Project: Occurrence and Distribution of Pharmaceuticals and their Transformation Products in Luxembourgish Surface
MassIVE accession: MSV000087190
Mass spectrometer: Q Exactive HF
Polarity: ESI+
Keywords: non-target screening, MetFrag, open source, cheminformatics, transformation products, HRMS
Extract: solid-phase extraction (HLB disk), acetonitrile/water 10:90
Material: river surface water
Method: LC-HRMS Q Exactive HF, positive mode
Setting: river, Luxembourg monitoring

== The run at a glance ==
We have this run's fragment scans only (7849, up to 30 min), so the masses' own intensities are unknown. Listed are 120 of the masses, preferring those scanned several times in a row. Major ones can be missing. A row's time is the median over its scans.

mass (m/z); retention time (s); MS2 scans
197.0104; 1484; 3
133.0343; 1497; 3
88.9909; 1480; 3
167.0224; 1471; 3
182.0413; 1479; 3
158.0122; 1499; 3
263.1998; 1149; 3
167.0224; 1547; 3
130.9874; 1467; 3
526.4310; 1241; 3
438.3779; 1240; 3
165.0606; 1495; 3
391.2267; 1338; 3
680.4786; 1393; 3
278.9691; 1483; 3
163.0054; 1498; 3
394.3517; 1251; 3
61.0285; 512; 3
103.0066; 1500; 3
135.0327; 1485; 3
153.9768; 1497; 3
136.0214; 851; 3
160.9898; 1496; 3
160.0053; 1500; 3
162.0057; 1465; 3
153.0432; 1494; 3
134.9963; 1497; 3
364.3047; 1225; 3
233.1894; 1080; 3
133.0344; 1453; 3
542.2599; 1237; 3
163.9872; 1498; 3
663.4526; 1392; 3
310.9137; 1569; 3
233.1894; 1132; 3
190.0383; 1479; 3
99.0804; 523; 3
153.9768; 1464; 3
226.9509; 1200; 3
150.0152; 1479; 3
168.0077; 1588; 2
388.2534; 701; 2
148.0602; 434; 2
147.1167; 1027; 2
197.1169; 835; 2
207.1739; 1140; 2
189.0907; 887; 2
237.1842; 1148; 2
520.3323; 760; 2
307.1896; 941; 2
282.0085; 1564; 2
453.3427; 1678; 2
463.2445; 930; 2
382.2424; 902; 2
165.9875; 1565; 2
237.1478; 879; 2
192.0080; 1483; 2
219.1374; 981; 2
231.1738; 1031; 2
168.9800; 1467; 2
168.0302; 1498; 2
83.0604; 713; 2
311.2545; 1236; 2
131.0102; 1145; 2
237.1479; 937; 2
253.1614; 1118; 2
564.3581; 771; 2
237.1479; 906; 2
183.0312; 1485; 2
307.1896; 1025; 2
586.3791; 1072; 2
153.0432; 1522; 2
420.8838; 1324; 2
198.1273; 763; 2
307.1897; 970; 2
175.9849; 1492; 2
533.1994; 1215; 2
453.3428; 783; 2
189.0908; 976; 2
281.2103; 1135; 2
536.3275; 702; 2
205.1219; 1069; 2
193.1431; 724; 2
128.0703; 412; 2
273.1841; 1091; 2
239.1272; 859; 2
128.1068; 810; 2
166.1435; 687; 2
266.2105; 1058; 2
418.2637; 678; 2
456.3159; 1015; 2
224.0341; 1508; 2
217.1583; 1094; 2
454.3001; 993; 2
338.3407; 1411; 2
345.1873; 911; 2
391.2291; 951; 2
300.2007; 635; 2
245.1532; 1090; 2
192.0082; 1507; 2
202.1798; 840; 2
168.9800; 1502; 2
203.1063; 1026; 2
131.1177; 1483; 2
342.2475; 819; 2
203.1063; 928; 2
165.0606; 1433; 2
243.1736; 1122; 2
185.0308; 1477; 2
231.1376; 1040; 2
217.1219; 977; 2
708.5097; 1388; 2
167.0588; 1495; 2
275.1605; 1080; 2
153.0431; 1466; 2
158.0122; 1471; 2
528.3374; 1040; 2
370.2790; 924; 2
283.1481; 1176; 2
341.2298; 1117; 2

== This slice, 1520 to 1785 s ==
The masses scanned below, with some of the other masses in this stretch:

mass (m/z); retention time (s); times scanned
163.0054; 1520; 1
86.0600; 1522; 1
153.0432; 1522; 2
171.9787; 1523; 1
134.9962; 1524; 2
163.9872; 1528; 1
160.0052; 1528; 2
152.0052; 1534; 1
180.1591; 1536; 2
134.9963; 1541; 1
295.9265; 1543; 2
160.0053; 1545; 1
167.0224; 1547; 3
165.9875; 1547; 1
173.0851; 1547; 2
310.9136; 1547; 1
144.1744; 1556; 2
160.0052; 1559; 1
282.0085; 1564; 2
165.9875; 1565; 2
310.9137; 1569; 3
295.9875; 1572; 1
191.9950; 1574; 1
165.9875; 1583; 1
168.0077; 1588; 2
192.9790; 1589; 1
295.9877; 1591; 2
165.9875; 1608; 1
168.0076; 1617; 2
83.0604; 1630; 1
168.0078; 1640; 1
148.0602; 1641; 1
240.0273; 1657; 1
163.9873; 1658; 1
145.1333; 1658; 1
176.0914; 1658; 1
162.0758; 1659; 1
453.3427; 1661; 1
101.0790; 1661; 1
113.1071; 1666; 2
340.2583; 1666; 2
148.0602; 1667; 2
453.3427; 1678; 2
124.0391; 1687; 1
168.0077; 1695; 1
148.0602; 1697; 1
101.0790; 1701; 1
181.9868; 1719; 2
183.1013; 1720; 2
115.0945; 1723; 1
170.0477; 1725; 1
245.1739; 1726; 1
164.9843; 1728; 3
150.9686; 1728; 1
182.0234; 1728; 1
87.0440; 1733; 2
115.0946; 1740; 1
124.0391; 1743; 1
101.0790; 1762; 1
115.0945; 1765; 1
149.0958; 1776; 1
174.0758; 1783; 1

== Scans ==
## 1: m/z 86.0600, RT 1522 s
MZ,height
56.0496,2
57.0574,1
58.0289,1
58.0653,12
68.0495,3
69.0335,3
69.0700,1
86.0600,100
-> Composition C4H8NO+; not identified further. Estimated probability 1.00.
Annotated peaks: 56.0496 C3H6N+ (loss of CH2O); 58.0289 C2H4NO+ (loss of C2H4); 58.0653 C3H8N+ (loss of CO); 68.0495 C4H6N+ (loss of H2O); 69.0335 C4H5O+ (loss of NH3); 86.0600 precursor

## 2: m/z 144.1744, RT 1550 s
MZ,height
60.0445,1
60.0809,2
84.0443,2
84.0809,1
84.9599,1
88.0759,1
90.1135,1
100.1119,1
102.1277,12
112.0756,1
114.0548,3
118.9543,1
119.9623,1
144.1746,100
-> C9H22N+; most likely C9H21N as [M+H]+. No structure assigned. Estimated probability 0.98. Likely class: Organonitrogen compounds.
Chance of each structure for C9H21N [M+H]+: Tripropylamine, CCCN(CCC)CCC 58%; something else 42%
Annotated peaks: 60.0809 C3H10N+ (loss of C6H12); 100.1119 C6H14N+ (loss of C3H8); 102.1277 C6H16N+ (loss of C3H6); 144.1746 precursor

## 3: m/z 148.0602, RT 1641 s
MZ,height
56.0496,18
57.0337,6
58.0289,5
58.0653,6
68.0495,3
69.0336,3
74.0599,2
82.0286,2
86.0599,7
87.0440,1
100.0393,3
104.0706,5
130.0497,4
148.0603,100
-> C5H10NO4+; most likely C5H9NO4 as [M+H]+. No structure assigned. Estimated probability 0.86.
Chance of each structure for C5H9NO4 [M+H]+: 4,4-bis(hydroxymethyl)-1,3-oxazolidin-2-one, O=C1NC(CO)(CO)CO1 6%; 5-[(1R)-1,2-dihydroxyethyl]-1,3-oxazolidin-2-one, O=C1NCC(C(O)CO)O1 4%; 4,5-bis(hydroxymethyl)-1,3-oxazolidin-2-one, O=C1NC(CO)C(CO)O1 4%; 5,5-bis(hydroxymethyl)-1,3-oxazolidin-2-one, O=C1NCC(CO)(CO)O1 3%; something else 83%
Annotated peaks: 56.0496 C3H6N+ (loss of C2H4O4); 57.0337 C3H5O+ (loss of C2H5NO3); 58.0289 C2H4NO+ (loss of C3H6O3); 58.0653 C3H8N+ (loss of C2H2O4); 68.0495 C4H6N+ (loss of CH4O4); 69.0336 C4H5O+ (loss of CH5NO3); 74.0599 C3H8NO+ (loss of C2H2O3); 82.0286 C4H4NO+; 86.0599 C4H8NO+ (loss of CH2O3); 87.0440 C4H7O2+ (loss of CH3NO2); 100.0393 C4H6NO2+ (loss of CH4O2); 104.0706 C4H10NO2+ (loss of CO2); 130.0497 C5H8NO3+ (loss of H2O); 148.0603 precursor

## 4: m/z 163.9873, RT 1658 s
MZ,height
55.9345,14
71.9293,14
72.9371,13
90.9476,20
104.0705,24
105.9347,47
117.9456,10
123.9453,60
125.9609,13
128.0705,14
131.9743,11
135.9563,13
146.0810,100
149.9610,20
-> Reads as inorganic or metal-containing ion. Estimated probability 0.80.

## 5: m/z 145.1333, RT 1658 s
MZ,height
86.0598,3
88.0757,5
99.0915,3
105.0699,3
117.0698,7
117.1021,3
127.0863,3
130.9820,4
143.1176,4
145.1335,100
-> C7H17N2O+; most likely C7H16N2O as [M+H]+. No structure assigned.

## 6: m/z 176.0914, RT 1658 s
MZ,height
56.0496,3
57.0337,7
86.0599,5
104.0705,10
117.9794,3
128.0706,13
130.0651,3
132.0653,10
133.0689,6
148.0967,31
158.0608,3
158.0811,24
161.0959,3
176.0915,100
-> C7H14NO4+; most likely C7H13NO4 as [M+H]+. No structure assigned. Estimated probability 0.81.
Chance of each structure for C7H13NO4 [M+H]+: O=C1OCCC1NC(CO)CO (in silico) 9%; 4-(2,3-dihydroxypropyl)morpholin-3-one, O=C1COCCN1CC(O)CO 4%; O=CCCN(C=O)C(CO)CO (in silico) 3%; something else 84%
Annotated peaks: 56.0496 C3H6N+; 57.0337 C3H5O+; 86.0599 C4H8NO+ (loss of C3H6O3); 104.0705 C4H10NO2+ (loss of C3H4O2); 128.0706 C6H10NO2+ (loss of CH4O2); 132.0653 C5H10NO3+ (loss of C2H4O); 148.0967 C6H14NO3+ (loss of CO); 158.0811 C7H12NO3+ (loss of H2O); 176.0915 precursor

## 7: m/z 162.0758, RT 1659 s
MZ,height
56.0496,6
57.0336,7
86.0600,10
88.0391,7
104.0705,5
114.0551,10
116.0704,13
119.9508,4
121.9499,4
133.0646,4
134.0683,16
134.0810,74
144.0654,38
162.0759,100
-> C6H12NO4+; most likely C6H11NO4 as [M+H]+. No structure assigned. Estimated probability 0.75.
Annotated peaks: 56.0496 C3H6N+; 57.0336 C3H5O+; 86.0600 C4H8NO+ (loss of C2H4O3); 88.0391 C3H6NO2+ (loss of C3H6O2); 104.0705 C4H10NO2+ (loss of C2H2O2); 114.0551 C5H8NO2+ (loss of CH4O2); 116.0704 C5H10NO2+ (loss of CH2O2); 134.0810 C5H12NO3+ (loss of CO); 144.0654 C6H10NO3+ (loss of H2O); 162.0759 precursor

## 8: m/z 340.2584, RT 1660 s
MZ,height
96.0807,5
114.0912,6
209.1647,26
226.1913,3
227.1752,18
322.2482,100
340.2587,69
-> [M+H]+ of C18H33N3O3, probably O=C1CCCCCNC(=O)CCCCCNC(=O)CCCCCN1. Estimated probability 0.75. Likely class: Lactams.
Chance of each structure for C18H33N3O3 [M+H]+: O=C1CCCCCNC(=O)CCCCCNC(=O)CCCCCN1 75%; something else 25%
Annotated peaks: 96.0807 C6H10N+; 114.0912 C6H12NO+; 209.1647 C12H21N2O+; 227.1752 C12H23N2O2+; 322.2482 C18H32N3O2+ (loss of H2O); 340.2587 precursor

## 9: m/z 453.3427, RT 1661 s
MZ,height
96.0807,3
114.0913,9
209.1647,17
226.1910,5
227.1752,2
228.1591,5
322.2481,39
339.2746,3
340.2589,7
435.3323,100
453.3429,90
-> [M+H]+ of C24H44N4O4; best candidate, uncertain: O=C1CCCCCNC(=O)CCCCCNC(=O)CCCCCNC(=O)CCCCCN1. Estimated probability 0.64. Likely class: Lactams.
Chance of each structure for C24H44N4O4 [M+H]+: O=C1CCCCCNC(=O)CCCCCNC(=O)CCCCCNC(=O)CCCCCN1 64%; something else 36%
Annotated peaks: 114.0913 C6H12NO+; 209.1647 C12H21N2O+; 226.1910 C12H24N3O+; 228.1591 C12H22NO3+; 322.2481 C18H32N3O2+; 340.2589 C18H34N3O3+; 435.3323 C24H43N4O3+ (loss of H2O); 453.3429 precursor

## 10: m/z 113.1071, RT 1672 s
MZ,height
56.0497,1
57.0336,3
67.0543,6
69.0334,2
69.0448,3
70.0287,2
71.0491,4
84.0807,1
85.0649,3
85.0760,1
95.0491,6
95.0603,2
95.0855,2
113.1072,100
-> C6H13N2+; most likely C6H12N2 as [M+H]+. No structure assigned.

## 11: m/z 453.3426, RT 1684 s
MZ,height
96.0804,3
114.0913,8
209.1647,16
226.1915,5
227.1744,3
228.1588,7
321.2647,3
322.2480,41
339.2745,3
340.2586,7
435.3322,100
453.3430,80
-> [M+H]+ of C24H44N4O4; best candidate, uncertain: O=C1CCCCCNC(=O)CCCCCNC(=O)CCCCCNC(=O)CCCCCN1. Estimated probability 0.64. Likely class: Lactams.
Chance of each structure for C24H44N4O4 [M+H]+: O=C1CCCCCNC(=O)CCCCCNC(=O)CCCCCNC(=O)CCCCCN1 64%; something else 36%
Annotated peaks: 114.0913 C6H12NO+; 209.1647 C12H21N2O+; 226.1915 C12H24N3O+; 228.1588 C12H22NO3+; 322.2480 C18H32N3O2+; 340.2586 C18H34N3O3+; 435.3322 C24H43N4O3+ (loss of H2O); 453.3430 precursor

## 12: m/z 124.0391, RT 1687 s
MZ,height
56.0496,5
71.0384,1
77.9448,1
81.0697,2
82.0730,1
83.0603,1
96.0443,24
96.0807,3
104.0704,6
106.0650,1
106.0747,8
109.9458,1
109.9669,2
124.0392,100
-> C6H6NO2+; most likely C6H5NO2 as [M+H]+. No structure assigned. Estimated probability 0.94.
Chance of each structure: Isonicotinic acid, O=C(O)c1ccncc1 as [M+H]+ 4%; nicotinic acid, O=C(O)c1cccnc1 as [M+H]+ 4%; 2-hydroxy-1-methylpyrrole-3-carboxylic acid, Cn1ccc(C(=O)O)c1O as [M+H-H2O]+ 4%; 6-methylpyridine-2,3-dione, CC1=NC(=O)C(=O)C=C1 as [M+H]+ 4%; something else 84%
Annotated peaks: 96.0443 C5H6NO+ (loss of CO); 124.0392 precursor

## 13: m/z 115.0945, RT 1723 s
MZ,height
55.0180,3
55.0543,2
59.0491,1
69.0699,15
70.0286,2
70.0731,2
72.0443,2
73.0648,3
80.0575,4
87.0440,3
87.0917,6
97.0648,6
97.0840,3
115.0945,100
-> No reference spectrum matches. Formula: undetermined. Losses from the precursor: H2O to 97.0840, H2O + NH3 to 80.0575.

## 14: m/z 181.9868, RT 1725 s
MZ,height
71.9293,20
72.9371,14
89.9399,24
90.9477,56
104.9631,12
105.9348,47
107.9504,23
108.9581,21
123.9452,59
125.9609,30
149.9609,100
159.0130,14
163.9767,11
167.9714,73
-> Reads as inorganic or metal-containing ion. Estimated probability 0.80.

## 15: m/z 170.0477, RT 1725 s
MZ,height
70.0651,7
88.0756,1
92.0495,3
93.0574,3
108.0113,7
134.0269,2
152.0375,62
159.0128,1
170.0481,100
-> [M+H]+ of C4H11NO4S; a weak lead is 2-(2-hydroxyethylamino)ethanesulfonic acid, O=S(=O)(O)CCNCCO or something close to it. Estimated probability 0.52. Likely class: Organic sulfonic acids and derivatives.
Chance of each structure for C4H11NO4S [M+H]+: 2-(2-hydroxyethylamino)ethanesulfonic acid, O=S(=O)(O)CCNCCO 45%; something else 55%
Annotated peaks: 70.0651 C4H8N+; 108.0113 C2H6NO2S+ (loss of C2H6O2); 152.0375 C4H10NO3S+ (loss of H2O); 170.0481 precursor

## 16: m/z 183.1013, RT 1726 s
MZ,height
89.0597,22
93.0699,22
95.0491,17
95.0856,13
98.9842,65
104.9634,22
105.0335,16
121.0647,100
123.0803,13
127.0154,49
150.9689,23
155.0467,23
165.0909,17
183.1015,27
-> C10H15O3+; most likely C10H14O3 as [M+H]+. No structure assigned. Estimated probability 0.85.
Chance of each structure for C10H14O3 [M+H]+: 2-(2-phenoxyethoxy)ethanol, OCCOCCOc1ccccc1 16%; something else 84%
Annotated peaks: 89.0597 C4H9O2+ (loss of C6H6O); 93.0699 C7H9+ (loss of C3H6O3); 95.0491 C6H7O+ (loss of C4H8O2); 95.0856 C7H11+ (loss of C3H4O3); 105.0335 C7H5O+; 121.0647 C8H9O+ (loss of C2H6O2); 123.0803 C8H11O+ (loss of C2H4O2); 165.0909 C10H13O2+ (loss of H2O); 183.1015 precursor

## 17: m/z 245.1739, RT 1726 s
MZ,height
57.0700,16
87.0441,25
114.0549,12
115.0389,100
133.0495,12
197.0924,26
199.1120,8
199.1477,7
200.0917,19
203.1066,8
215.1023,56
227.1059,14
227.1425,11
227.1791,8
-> Best ion formula, uncertain: C13H25O4+. Estimated probability 0.64.
Annotated peaks: 57.0700 C4H9+; 87.0441 C4H7O2+; 115.0389 C5H7O3+; 133.0495 C5H9O4+

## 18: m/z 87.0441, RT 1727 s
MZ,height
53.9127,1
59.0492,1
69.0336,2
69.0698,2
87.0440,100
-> C4H7O2+; most likely C4H6O2 as [M+H]+. No structure assigned. Estimated probability 0.89.
Chance of each structure for C4H6O2 [M+H]+: CC(O)=CC=O 26%; 3,3-dimethyloxiran-2-one, CC1(C)OC1=O 13%; oxetane-2-carbaldehyde, O=CC1CCO1 10%; 3-methyl-3H-dioxole, CC1C=COO1 4%; something else 47%
Annotated peaks: 59.0492 C3H7O+ (loss of CO); 69.0336 C4H5O+ (loss of H2O); 87.0440 precursor

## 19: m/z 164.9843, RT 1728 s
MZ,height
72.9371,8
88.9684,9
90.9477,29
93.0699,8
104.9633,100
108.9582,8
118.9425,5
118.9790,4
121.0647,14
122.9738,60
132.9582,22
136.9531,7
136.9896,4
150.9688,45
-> Likely iron adduct ion: FeC3H9O4+. Estimated probability 0.97.

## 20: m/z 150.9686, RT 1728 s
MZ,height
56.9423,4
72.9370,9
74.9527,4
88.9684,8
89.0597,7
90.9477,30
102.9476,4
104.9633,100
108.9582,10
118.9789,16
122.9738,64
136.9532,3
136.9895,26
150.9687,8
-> Reads as inorganic or metal-containing ion. Estimated probability 0.80.

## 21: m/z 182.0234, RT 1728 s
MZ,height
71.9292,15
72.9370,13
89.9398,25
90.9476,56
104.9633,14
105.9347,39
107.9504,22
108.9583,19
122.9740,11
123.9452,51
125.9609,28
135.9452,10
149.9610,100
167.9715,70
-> Reads as inorganic or metal-containing ion. Estimated probability 0.80.

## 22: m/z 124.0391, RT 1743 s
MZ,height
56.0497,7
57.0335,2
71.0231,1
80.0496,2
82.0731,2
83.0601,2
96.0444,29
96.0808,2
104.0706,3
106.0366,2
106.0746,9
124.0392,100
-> C6H6NO2+; most likely C6H5NO2 as [M+H]+. No structure assigned. Estimated probability 0.95.
Chance of each structure: Isonicotinic acid, O=C(O)c1ccncc1 as [M+H]+ 4%; nicotinic acid, O=C(O)c1cccnc1 as [M+H]+ 4%; 2-hydroxy-1-methylpyrrole-3-carboxylic acid, Cn1ccc(C(=O)O)c1O as [M+H-H2O]+ 4%; 6-methylpyridine-2,3-dione, CC1=NC(=O)C(=O)C=C1 as [M+H]+ 4%; something else 84%
Annotated peaks: 57.0335 C3H5O+ (loss of C3HNO); 80.0496 C5H6N+ (loss of CO2); 96.0444 C5H6NO+ (loss of CO); 124.0392 precursor

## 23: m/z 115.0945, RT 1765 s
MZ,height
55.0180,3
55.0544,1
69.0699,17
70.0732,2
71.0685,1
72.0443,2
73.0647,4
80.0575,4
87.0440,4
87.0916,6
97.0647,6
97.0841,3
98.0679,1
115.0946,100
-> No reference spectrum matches. Formula: undetermined. Losses from the precursor: H2O to 97.0841, H2O + NH3 to 80.0575.

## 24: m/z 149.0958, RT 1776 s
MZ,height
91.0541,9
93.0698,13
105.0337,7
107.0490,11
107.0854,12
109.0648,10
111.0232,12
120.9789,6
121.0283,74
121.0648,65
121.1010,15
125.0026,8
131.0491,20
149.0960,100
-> Composition C10H13O+; not identified further. Estimated probability 1.00.
Annotated peaks: 91.0541 C7H7+ (loss of C3H6O); 93.0698 C7H9+ (loss of C3H4O); 105.0337 C7H5O+ (loss of C3H8); 107.0490 C7H7O+ (loss of C3H6); 107.0854 C8H11+ (loss of C2H2O); 109.0648 C7H9O+ (loss of C3H4); 121.0648 C8H9O+ (loss of C2H4); 121.1010 C9H13+ (loss of CO); 149.0960 precursor

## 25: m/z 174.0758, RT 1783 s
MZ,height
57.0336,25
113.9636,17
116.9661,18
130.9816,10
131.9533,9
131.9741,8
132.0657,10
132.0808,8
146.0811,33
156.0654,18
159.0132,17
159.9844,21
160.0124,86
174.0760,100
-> Best ion formula, uncertain: C7H12NO4+.

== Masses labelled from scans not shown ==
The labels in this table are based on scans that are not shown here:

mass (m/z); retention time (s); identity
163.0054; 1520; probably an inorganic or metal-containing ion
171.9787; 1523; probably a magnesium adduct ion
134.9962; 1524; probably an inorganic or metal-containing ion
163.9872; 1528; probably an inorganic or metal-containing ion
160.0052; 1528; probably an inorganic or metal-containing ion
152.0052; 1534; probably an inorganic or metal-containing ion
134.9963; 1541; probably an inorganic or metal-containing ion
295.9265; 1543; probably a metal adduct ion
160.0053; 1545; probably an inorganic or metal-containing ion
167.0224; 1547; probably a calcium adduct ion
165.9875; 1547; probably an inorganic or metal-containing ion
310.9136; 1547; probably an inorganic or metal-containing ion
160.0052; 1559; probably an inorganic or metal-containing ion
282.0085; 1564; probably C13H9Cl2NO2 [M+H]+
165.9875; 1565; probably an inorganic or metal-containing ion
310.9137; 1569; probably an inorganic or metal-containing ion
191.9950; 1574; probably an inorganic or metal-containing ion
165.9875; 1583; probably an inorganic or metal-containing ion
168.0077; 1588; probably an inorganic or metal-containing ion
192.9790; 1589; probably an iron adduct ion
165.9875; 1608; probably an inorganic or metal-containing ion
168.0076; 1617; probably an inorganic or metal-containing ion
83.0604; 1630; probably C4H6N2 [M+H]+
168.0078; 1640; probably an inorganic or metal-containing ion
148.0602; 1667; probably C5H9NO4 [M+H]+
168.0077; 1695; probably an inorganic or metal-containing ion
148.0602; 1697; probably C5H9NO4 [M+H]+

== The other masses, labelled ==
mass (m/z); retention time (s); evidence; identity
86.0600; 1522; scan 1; C4H8NO+
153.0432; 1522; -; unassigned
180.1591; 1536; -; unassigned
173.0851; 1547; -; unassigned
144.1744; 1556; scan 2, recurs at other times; probably C9H21N [M+H]+ (perhaps background, or a peak's tail)
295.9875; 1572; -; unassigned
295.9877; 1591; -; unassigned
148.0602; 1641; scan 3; probably C5H9NO4 [M+H]+
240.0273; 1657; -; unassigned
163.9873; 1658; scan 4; probably an inorganic or metal-containing ion
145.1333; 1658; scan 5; probably C7H16N2O [M+H]+
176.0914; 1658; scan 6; probably C7H13NO4 [M+H]+
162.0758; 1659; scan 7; probably C6H11NO4 [M+H]+
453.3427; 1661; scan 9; tentatively O=C1CCCCCNC(=O)CCCCCNC(=O)CCCCCNC(=O)CCCCCN1, C24H44N4O4 [M+H]+, usually a lab contaminant
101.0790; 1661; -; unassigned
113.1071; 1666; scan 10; probably C6H12N2 [M+H]+
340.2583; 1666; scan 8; likely O=C1CCCCCNC(=O)CCCCCNC(=O)CCCCCN1, C18H33N3O3 [M+H]+, usually a lab contaminant
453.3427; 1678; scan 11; tentatively O=C1CCCCCNC(=O)CCCCCNC(=O)CCCCCNC(=O)CCCCCN1, C24H44N4O4 [M+H]+, usually a lab contaminant
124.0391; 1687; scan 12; probably C6H5NO2 [M+H]+
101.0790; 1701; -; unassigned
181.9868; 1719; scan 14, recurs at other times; probably an inorganic or metal-containing ion (perhaps background, or a peak's tail)
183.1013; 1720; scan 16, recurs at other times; probably C10H14O3 [M+H]+ (perhaps background, or a peak's tail)
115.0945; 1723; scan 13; unassigned
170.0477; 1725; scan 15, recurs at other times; tentatively 2-(2-hydroxyethylamino)ethanesulfonic acid or an isomer, C4H11NO4S [M+H]+ (perhaps background, or a peak's tail)
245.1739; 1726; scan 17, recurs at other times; tentatively C13H25O4+ (perhaps background, or a peak's tail)
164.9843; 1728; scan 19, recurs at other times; probably an iron adduct ion (perhaps background, or a peak's tail)
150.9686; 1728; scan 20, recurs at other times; probably an inorganic or metal-containing ion (perhaps background, or a peak's tail)
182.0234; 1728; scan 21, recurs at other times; probably an inorganic or metal-containing ion (perhaps background, or a peak's tail)
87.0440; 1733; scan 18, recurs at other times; probably C4H6O2 [M+H]+ (perhaps background, or a peak's tail)
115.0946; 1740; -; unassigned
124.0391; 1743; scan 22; probably C6H5NO2 [M+H]+
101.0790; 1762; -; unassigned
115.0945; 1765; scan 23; unassigned
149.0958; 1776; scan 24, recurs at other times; C10H13O+ (perhaps background, or a peak's tail)
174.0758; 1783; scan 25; tentatively C7H12NO4+